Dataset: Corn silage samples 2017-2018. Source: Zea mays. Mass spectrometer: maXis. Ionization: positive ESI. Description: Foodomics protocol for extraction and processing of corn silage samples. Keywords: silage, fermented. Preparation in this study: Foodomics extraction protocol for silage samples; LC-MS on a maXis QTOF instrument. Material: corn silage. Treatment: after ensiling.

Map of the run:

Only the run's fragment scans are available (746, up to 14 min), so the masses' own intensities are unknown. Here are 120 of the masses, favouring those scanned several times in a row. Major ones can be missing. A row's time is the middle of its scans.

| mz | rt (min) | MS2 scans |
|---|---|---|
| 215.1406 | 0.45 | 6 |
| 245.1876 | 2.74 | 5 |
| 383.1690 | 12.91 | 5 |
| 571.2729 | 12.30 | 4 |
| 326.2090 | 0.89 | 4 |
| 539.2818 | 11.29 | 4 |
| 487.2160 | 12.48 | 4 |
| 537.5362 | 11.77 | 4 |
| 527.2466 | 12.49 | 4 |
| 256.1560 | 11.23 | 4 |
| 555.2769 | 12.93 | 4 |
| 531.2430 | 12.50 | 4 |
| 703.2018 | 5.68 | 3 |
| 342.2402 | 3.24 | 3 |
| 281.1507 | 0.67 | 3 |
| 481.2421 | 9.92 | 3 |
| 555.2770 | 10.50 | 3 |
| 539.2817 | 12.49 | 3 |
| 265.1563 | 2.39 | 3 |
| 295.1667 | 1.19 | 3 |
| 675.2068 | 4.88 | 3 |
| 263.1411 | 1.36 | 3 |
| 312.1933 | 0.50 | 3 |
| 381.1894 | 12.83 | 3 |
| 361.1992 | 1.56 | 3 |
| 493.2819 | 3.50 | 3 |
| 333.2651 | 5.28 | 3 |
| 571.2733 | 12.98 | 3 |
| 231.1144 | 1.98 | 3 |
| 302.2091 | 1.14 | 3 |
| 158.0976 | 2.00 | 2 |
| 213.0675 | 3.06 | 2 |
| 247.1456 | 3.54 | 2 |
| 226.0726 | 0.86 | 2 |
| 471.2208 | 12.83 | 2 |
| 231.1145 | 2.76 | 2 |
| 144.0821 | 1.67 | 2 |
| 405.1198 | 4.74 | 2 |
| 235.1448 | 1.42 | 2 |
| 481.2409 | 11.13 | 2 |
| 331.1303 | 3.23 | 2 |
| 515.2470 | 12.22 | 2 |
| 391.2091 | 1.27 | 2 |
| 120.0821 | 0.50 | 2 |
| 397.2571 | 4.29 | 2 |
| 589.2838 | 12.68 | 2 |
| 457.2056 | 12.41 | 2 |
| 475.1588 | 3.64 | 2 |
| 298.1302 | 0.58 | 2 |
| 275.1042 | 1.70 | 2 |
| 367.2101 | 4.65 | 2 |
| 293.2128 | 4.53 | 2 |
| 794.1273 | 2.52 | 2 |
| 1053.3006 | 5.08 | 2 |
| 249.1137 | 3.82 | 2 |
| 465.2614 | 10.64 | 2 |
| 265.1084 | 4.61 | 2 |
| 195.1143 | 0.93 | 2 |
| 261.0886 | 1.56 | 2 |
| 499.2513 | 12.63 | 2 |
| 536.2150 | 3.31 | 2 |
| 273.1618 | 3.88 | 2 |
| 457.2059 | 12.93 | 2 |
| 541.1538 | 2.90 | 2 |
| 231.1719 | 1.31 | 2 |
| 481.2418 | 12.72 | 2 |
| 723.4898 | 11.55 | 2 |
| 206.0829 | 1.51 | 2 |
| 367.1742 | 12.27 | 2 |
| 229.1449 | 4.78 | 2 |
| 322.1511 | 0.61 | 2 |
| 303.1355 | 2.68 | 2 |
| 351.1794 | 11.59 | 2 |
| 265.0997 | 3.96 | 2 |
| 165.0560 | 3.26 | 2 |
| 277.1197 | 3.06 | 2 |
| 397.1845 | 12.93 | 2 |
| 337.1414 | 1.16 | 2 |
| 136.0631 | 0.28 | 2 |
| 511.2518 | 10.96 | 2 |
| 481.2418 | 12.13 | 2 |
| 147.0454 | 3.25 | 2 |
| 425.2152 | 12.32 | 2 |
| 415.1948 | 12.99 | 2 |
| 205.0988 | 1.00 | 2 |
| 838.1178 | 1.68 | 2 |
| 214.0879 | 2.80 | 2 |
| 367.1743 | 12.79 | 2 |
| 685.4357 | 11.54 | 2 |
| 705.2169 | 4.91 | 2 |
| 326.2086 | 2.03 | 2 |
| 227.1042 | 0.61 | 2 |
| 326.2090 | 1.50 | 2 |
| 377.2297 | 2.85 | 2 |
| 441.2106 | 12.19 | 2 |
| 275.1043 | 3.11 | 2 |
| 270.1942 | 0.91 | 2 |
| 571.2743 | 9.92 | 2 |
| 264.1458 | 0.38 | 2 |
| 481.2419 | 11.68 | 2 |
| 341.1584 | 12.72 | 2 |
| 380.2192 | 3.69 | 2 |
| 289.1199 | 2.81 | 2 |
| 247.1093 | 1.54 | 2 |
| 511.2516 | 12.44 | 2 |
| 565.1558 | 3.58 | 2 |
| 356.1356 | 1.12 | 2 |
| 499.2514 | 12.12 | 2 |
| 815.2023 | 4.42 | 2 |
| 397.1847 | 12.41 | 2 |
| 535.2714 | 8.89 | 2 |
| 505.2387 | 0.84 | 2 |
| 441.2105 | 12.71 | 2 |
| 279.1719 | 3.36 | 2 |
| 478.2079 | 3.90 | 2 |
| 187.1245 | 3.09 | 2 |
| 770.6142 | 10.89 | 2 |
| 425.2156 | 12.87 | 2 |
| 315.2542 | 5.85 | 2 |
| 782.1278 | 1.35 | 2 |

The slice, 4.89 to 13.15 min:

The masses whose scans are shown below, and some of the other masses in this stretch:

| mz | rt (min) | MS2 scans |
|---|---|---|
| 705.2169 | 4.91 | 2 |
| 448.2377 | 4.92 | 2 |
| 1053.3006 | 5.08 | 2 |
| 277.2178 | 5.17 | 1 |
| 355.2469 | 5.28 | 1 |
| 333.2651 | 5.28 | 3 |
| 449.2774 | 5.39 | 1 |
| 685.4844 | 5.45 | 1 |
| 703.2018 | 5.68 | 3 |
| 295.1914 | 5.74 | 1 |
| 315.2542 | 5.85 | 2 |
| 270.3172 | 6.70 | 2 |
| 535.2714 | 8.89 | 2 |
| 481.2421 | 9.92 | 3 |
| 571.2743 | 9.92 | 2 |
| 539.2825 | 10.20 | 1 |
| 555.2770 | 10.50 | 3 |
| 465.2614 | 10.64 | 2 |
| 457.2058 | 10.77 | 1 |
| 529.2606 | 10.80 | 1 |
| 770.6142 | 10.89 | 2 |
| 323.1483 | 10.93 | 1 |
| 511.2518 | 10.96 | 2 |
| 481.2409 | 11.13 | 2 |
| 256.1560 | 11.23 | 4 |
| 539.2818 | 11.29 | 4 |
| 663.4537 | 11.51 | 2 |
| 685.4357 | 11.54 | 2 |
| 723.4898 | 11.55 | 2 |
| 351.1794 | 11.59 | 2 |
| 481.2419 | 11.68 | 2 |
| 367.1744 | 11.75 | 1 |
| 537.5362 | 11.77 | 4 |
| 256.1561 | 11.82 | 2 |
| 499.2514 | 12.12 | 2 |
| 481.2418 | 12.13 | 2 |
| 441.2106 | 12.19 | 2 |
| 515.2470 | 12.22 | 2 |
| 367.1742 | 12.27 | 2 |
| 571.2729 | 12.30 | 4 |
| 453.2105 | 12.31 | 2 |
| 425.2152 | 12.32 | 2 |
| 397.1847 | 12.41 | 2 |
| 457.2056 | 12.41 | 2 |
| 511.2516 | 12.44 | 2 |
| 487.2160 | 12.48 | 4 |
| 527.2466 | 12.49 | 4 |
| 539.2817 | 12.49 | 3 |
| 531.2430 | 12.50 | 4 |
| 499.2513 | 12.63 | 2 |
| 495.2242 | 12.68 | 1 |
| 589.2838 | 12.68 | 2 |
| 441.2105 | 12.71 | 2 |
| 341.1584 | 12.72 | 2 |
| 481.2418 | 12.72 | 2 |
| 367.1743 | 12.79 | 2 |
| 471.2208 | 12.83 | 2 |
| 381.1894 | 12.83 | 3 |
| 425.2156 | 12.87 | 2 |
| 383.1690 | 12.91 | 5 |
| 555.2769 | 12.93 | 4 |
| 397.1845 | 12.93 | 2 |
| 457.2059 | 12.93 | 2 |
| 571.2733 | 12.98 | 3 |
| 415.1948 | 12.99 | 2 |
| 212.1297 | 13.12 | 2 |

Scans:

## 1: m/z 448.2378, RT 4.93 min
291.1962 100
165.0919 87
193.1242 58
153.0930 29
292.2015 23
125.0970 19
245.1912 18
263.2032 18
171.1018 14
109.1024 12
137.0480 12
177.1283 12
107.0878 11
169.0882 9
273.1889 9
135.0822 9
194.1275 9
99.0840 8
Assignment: Low-mass fragments fit 109.1024 C8H13+, 107.0878 C8H11+. No confident formula. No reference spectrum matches.

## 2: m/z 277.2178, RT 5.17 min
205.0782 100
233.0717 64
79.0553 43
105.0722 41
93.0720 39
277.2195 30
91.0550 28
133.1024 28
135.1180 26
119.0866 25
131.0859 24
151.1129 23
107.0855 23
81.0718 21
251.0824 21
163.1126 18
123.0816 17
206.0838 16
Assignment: Composition C18H29O2+; not identified further. Confidence 0.99.
Peak assignments: 79.0553 C6H7+; 81.0718 C6H9+; 91.0550 C7H7+; 93.0720 C7H9+; 105.0722 C8H9+; 107.0855 C8H11+; 119.0866 C9H11+; 123.0816 C8H11O+; 131.0859 C10H11+; 133.1024 C10H13+; 135.1180 C10H15+; 151.1129 C10H15O+; 163.1126 C11H15O+; 277.2195 C18H29O2+ precursor

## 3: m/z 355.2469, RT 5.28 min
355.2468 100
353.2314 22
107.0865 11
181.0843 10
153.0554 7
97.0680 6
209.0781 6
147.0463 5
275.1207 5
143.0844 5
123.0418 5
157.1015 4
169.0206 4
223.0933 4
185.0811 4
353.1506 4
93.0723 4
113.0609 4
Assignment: Composition C18H36NaO5+; not identified further. Another ion of the same compound would help confirm this.

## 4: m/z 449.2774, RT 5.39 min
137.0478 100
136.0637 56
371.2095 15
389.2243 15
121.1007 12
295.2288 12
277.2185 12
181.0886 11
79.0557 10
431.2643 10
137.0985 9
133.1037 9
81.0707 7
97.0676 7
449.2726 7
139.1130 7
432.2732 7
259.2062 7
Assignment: Low-mass fragments fit 137.0985 C9H13O+, 81.0707 C6H9+, 79.0557 C6H7+. Ranked ion formulas (unconfirmed): C23H37N4O5+, score 0.17. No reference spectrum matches.

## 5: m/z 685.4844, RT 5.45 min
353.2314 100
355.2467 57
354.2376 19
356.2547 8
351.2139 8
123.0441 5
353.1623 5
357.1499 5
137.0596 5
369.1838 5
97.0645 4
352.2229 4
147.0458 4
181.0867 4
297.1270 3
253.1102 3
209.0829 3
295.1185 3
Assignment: Ranked ion formulas (unconfirmed): C38H70O8P+, score 0.36. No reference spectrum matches.

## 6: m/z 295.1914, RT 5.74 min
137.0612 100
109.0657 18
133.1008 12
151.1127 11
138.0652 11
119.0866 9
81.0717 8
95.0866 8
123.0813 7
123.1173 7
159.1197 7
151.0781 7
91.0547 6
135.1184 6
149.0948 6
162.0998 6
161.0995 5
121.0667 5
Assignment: C17H27O4+; most likely C17H26O4 as [M+H]+. No structure assigned. Confidence 0.81.
Peak assignments: 81.0717 C6H9+; 91.0547 C7H7+; 95.0866 C7H11+; 109.0657 C7H9O+; 119.0866 C9H11+; 121.0667 C8H9O+; 123.0813 C8H11O+; 123.1173 C9H15+; 133.1008 C10H13+; 135.1184 C10H15+; 137.0612 C8H9O2+; 151.0781 C9H11O2+; 151.1127 C10H15O+; 159.1197 C12H15+

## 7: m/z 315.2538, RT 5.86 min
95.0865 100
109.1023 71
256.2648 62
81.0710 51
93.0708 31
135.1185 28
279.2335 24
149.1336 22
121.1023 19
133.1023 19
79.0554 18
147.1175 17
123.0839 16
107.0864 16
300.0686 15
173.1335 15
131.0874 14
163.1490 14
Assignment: C18H35O4+; most likely C18H34O4 as [M+H]+. No structure assigned. Confidence 0.74.
Peak assignments: 79.0554 C6H7+; 81.0710 C6H9+; 93.0708 C7H9+; 95.0865 C7H11+; 107.0864 C8H11+; 109.1023 C8H13+; 121.1023 C9H13+; 131.0874 C10H11+; 133.1023 C10H13+; 135.1185 C10H15+; 147.1175 C11H15+; 149.1336 C11H17+; 163.1490 C12H19+; 173.1335 C13H17+; 279.2335 C18H31O2+

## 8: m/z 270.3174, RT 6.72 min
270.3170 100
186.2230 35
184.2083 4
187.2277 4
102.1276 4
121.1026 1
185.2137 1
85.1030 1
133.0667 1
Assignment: Composition C18H40N+; not identified further. Confidence 1.00. Class: Organonitrogen compounds.
Peak assignments: 102.1276 C6H16N+; 184.2083 C12H26N+; 186.2230 C12H28N+; 270.3170 C18H40N+ precursor

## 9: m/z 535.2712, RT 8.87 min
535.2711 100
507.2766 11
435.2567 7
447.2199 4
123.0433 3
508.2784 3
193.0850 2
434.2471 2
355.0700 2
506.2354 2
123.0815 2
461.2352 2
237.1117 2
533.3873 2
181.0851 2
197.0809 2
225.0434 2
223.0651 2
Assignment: Precursor loses CO to 507.2766. No confident formula. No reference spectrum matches.

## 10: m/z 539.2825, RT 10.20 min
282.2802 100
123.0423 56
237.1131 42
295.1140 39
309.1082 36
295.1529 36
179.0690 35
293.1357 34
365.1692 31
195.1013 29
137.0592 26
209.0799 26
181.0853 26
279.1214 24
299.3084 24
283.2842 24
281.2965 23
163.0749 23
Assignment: No confident formula. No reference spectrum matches.

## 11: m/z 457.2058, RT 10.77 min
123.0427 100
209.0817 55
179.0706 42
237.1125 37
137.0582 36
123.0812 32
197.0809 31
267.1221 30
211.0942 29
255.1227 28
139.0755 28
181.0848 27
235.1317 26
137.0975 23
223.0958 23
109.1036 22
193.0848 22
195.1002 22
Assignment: Low-mass fragments fit 109.1036 C8H13+. Ranked ion formulas (unconfirmed): C20H34NaO10+, score 0.09. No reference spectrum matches.

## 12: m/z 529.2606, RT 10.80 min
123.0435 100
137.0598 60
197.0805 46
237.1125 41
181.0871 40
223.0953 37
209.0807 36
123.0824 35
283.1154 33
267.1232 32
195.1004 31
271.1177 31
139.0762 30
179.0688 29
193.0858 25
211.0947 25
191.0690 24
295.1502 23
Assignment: Ranked ion formulas (unconfirmed): C31H38NaO6+, score 0.08. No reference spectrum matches.

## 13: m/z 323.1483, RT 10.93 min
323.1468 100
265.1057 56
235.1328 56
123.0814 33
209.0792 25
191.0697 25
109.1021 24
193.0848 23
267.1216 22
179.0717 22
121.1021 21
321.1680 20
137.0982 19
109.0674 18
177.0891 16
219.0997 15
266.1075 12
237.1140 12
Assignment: Best ion formula, uncertain: C15H24NaO6+. Confidence 0.66.
Peak assignments: 109.0674 C7H9O+; 109.1021 C8H13+; 121.1021 C9H13+; 123.0814 C8H11O+; 137.0982 C9H13O+; 177.0891 C9H14NaO2+; 179.0717 C10H11O3+; 191.0697 C9H12NaO3+; 193.0848 C9H14NaO3+; 209.0792 C9H14NaO4+; 219.0997 C11H16NaO3+; 265.1057 C12H18NaO5+; 267.1216 C12H20NaO5+; 323.1468 C15H24NaO6+ precursor

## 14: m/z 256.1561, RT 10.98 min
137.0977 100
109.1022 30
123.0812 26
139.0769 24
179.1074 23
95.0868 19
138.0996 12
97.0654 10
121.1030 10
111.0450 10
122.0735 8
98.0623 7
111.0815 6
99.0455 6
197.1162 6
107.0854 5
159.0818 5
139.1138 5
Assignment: Composition C13H22NO4+; not identified further. Confidence 0.97.
Peak assignments: 95.0868 C7H11+; 97.0654 C6H9O+; 98.0623 C5H8NO+; 99.0455 C5H7O2+; 107.0854 C8H11+; 109.1022 C8H13+; 111.0450 C6H7O2+; 111.0815 C7H11O+; 121.1030 C9H13+; 123.0812 C8H11O+; 137.0977 C9H13O+; 139.0769 C8H11O2+; 139.1138 C9H15O+; 159.0818 C11H11O+; 179.1074 C11H15O2+

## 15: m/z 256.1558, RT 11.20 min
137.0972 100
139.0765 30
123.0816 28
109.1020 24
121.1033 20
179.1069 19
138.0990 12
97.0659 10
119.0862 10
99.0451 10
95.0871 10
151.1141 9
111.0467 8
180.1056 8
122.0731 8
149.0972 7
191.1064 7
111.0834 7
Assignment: Composition C13H22NO4+; not identified further. Confidence 0.97.
Peak assignments: 95.0871 C7H11+; 97.0659 C6H9O+; 99.0451 C5H7O2+; 109.1020 C8H13+; 111.0467 C6H7O2+; 119.0862 C9H11+; 121.1033 C9H13+; 123.0816 C8H11O+; 137.0972 C9H13O+; 139.0765 C8H11O2+; 149.0972 C10H13O+; 151.1141 C10H15O+; 179.1069 C11H15O2+; 191.1064 C12H15O2+

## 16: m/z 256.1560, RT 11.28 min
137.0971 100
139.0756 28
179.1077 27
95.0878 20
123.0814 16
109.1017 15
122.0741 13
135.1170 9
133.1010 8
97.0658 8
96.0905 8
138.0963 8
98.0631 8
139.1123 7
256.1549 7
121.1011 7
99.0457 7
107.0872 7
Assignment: Composition C13H22NO4+; not identified further. Confidence 0.97.
Peak assignments: 95.0878 C7H11+; 97.0658 C6H9O+; 99.0457 C5H7O2+; 107.0872 C8H11+; 109.1017 C8H13+; 121.1011 C9H13+; 123.0814 C8H11O+; 133.1010 C10H13+; 135.1170 C10H15+; 137.0971 C9H13O+; 139.0756 C8H11O2+; 139.1123 C9H15O+; 179.1077 C11H15O2+; 256.1549 C13H22NO4+ precursor

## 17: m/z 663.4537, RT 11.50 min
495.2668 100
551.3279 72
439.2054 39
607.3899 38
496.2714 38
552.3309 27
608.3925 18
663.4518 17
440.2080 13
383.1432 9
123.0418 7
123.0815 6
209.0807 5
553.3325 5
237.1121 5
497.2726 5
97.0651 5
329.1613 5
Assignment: [M+H]+, C42H63O4P, CC(C)(C)c1ccc(OP(=O)(Oc2ccc(C(C)(C)C)cc2C(C)(C)C)Oc2ccc(C(C)(C)C)cc2C(C)(C)C)c(C(C)(C)C)c1, Tris(2,4-di-tert-butylphenyl)phosphate [level 2] Stereochemistry is not determined.
Peak assignments: 383.1432 C22H24O4P+; 439.2054 C26H32O4P+; 495.2668 C30H40O4P+; 551.3279 C34H48O4P+; 663.4518 C42H64O4P+ precursor

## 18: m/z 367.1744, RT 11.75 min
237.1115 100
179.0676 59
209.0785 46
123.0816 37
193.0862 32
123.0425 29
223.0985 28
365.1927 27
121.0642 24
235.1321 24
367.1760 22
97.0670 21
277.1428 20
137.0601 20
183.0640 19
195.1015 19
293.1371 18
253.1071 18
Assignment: Best ion formula, uncertain: C17H28NaO7+. This spectrum alone may not be enough to confirm it. Confidence 0.70.
Peak assignments: 97.0670 C6H9O+; 121.0642 C6H10NaO+; 123.0425 C5H8NaO2+; 123.0816 C8H11O+; 183.0640 C7H12NaO4+; 209.0785 C9H14NaO4+; 223.0985 C12H15O4+; 235.1321 C12H20NaO3+; 237.1115 C11H18NaO4+; 277.1428 C14H22NaO4+; 293.1371 C14H22NaO5+; 367.1760 C17H28NaO7+ precursor

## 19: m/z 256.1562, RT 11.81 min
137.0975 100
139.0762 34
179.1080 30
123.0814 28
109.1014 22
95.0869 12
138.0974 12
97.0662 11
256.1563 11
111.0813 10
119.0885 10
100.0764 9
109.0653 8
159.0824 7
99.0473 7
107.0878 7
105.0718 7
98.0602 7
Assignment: Composition C13H22NO4+; not identified further. Confidence 0.97.
Peak assignments: 95.0869 C7H11+; 97.0662 C6H9O+; 98.0602 C5H8NO+; 100.0764 C5H10NO+; 105.0718 C8H9+; 107.0878 C8H11+; 109.0653 C7H9O+; 109.1014 C8H13+; 111.0813 C7H11O+; 123.0814 C8H11O+; 137.0975 C9H13O+; 139.0762 C8H11O2+; 159.0824 C11H11O+; 179.1080 C11H15O2+; 256.1563 C13H22NO4+ precursor

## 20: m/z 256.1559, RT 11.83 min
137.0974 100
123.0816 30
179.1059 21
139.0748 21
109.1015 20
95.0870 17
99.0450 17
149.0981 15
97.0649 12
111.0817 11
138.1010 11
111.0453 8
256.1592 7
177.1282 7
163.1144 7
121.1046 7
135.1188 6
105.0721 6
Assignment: Composition C13H22NO4+; not identified further. Confidence 0.97.
Peak assignments: 95.0870 C7H11+; 97.0649 C6H9O+; 99.0450 C5H7O2+; 105.0721 C8H9+; 109.1015 C8H13+; 111.0453 C6H7O2+; 111.0817 C7H11O+; 123.0816 C8H11O+; 135.1188 C10H15+; 137.0974 C9H13O+; 149.0981 C10H13O+; 163.1144 C11H15O+; 177.1282 C12H17O+; 256.1592 C13H22NO4+ precursor

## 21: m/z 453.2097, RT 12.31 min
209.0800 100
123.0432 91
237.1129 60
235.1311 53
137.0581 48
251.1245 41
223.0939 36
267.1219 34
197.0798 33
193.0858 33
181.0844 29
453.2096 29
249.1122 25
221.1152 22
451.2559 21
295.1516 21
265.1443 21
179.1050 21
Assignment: C21H34NaO9+; most likely C21H34O9 as [M+Na]+. No structure assigned. This scan alone may not settle the call. Confidence 0.72.
Peak assignments: 123.0432 C5H8NaO2+; 137.0581 C6H10NaO2+; 179.1050 C9H16NaO2+; 181.0844 C8H14NaO3+; 197.0798 C8H14NaO4+; 209.0800 C9H14NaO4+; 221.1152 C11H18NaO3+; 223.0939 C10H16NaO4+; 235.1311 C12H20NaO3+; 267.1219 C12H20NaO5+; 295.1516 C14H24NaO5+; 453.2096 C21H34NaO9+ precursor

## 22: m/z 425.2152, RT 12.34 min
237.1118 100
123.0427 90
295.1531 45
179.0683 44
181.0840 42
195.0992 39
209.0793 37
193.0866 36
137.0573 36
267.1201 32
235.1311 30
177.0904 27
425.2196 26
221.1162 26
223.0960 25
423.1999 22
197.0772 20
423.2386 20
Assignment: C20H34NaO8+; most likely C20H34O8 as [M+Na]+. No structure assigned. Confidence 0.91.
Peak assignments: 123.0427 C5H8NaO2+; 137.0573 C6H10NaO2+; 177.0904 C9H14NaO2+; 179.0683 C8H12NaO3+; 181.0840 C8H14NaO3+; 195.0992 C9H16NaO3+; 209.0793 C9H14NaO4+; 221.1162 C11H18NaO3+; 223.0960 C10H16NaO4+; 235.1311 C12H20NaO3+; 237.1118 C11H18NaO4+; 267.1201 C12H20NaO5+; 295.1531 C14H24NaO5+; 425.2196 C20H34NaO8+ precursor

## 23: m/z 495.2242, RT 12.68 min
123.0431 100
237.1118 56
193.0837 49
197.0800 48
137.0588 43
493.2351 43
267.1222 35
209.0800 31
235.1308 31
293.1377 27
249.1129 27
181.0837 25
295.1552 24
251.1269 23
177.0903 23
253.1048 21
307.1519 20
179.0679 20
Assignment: Ranked ion formulas (unconfirmed): C23H36NaO10+, score 0.11. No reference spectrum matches.

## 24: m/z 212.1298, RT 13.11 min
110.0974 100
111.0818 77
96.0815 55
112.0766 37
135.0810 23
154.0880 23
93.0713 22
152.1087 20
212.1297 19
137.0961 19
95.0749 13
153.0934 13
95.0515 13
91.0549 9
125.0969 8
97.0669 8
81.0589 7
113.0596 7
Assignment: Composition C11H18NO3+; not identified further. Confidence 0.99.
Peak assignments: 91.0549 C7H7+; 93.0713 C7H9+; 95.0515 C6H7O+; 96.0815 C6H10N+; 97.0669 C6H9O+; 110.0974 C7H12N+; 111.0818 C7H11O+; 112.0766 C6H10NO+; 113.0596 C6H9O2+; 125.0969 C8H13O+; 135.0810 C9H11O+; 137.0961 C9H13O+; 152.1087 C9H14NO+; 153.0934 C9H13O2+; 154.0880 C8H12NO2+; 212.1297 C11H18NO3+ precursor

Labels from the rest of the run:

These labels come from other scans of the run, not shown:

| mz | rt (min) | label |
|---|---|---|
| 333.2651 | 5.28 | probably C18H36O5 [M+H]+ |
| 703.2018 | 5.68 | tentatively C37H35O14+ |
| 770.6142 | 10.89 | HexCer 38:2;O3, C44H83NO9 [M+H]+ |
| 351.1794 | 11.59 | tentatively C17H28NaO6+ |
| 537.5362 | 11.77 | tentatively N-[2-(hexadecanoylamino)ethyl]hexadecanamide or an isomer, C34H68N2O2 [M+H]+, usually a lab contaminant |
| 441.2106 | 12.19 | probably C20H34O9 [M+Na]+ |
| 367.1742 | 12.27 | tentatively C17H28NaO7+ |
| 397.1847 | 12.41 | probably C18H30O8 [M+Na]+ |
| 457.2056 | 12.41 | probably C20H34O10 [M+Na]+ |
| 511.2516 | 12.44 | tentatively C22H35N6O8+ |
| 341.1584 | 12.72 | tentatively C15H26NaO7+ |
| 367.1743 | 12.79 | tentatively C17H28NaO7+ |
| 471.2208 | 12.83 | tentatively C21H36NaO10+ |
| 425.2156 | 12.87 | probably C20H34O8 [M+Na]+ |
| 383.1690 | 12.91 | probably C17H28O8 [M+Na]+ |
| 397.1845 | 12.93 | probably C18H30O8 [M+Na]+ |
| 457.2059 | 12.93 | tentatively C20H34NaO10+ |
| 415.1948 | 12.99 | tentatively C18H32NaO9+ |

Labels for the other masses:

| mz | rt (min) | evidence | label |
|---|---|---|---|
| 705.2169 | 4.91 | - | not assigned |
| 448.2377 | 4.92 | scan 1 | not assigned |
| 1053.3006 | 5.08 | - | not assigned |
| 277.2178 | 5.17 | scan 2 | C18H29O2+ |
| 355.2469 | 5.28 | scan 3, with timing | probably [M+Na]+ of the molecule that gives 333.2651 (C18H36O5) |
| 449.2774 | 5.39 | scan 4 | not assigned |
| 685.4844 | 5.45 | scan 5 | not assigned |
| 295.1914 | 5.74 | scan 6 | probably C17H26O4 [M+H]+ |
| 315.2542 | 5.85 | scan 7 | probably C18H34O4 [M+H]+ |
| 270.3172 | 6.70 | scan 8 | C18H40N+ |
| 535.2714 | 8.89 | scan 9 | not assigned |
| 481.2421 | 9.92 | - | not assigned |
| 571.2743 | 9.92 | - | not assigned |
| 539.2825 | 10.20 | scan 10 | not assigned |
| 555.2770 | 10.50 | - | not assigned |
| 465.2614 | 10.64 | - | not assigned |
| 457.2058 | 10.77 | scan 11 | not assigned |
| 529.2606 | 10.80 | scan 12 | not assigned |
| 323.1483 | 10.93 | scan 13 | tentatively C15H24NaO6+ |
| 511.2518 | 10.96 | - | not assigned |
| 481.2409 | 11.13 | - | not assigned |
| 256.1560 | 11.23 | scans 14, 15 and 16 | C13H22NO4+ |
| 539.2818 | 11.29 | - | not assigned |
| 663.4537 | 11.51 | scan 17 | putatively Tris(2,4-di-tert-butylphenyl)phosphate, C42H63O4P [M+H]+, usually a lab contaminant |
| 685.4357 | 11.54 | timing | probably [M+Na]+ of the molecule that gives 663.4537 (putatively Tris(2,4-di-tert-butylphenyl)phosphate), usually a lab contaminant |
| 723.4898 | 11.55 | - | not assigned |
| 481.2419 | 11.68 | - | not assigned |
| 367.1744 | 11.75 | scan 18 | tentatively C17H28NaO7+ |
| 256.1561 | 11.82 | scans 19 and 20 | C13H22NO4+ |
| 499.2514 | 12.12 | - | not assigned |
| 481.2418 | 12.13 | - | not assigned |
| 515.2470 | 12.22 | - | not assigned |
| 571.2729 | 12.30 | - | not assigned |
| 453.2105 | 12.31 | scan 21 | probably C21H34O9 [M+Na]+ |
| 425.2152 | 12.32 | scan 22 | probably C20H34O8 [M+Na]+ |
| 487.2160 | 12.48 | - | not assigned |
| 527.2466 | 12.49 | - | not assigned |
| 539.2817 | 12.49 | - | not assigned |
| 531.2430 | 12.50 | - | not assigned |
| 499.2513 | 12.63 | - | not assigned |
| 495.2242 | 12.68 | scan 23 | not assigned |
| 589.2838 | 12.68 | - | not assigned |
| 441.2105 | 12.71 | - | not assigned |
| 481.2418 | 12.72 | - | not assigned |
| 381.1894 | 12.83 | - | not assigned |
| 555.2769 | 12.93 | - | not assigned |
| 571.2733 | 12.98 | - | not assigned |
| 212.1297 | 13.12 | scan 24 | C11H18NO3+ |

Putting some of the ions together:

- At 5.28 min, 2 masses probably come from one molecule, C18H36O5: 333.2651 [M+H]+ and 355.2469 [M+Na]+.
- At 11.51 min, 2 masses probably come from one molecule, putatively Tris(2,4-di-tert-butylphenyl)phosphate (C42H63O4P), usually a lab contaminant: 663.4537 [M+H]+ and 685.4357 [M+Na]+.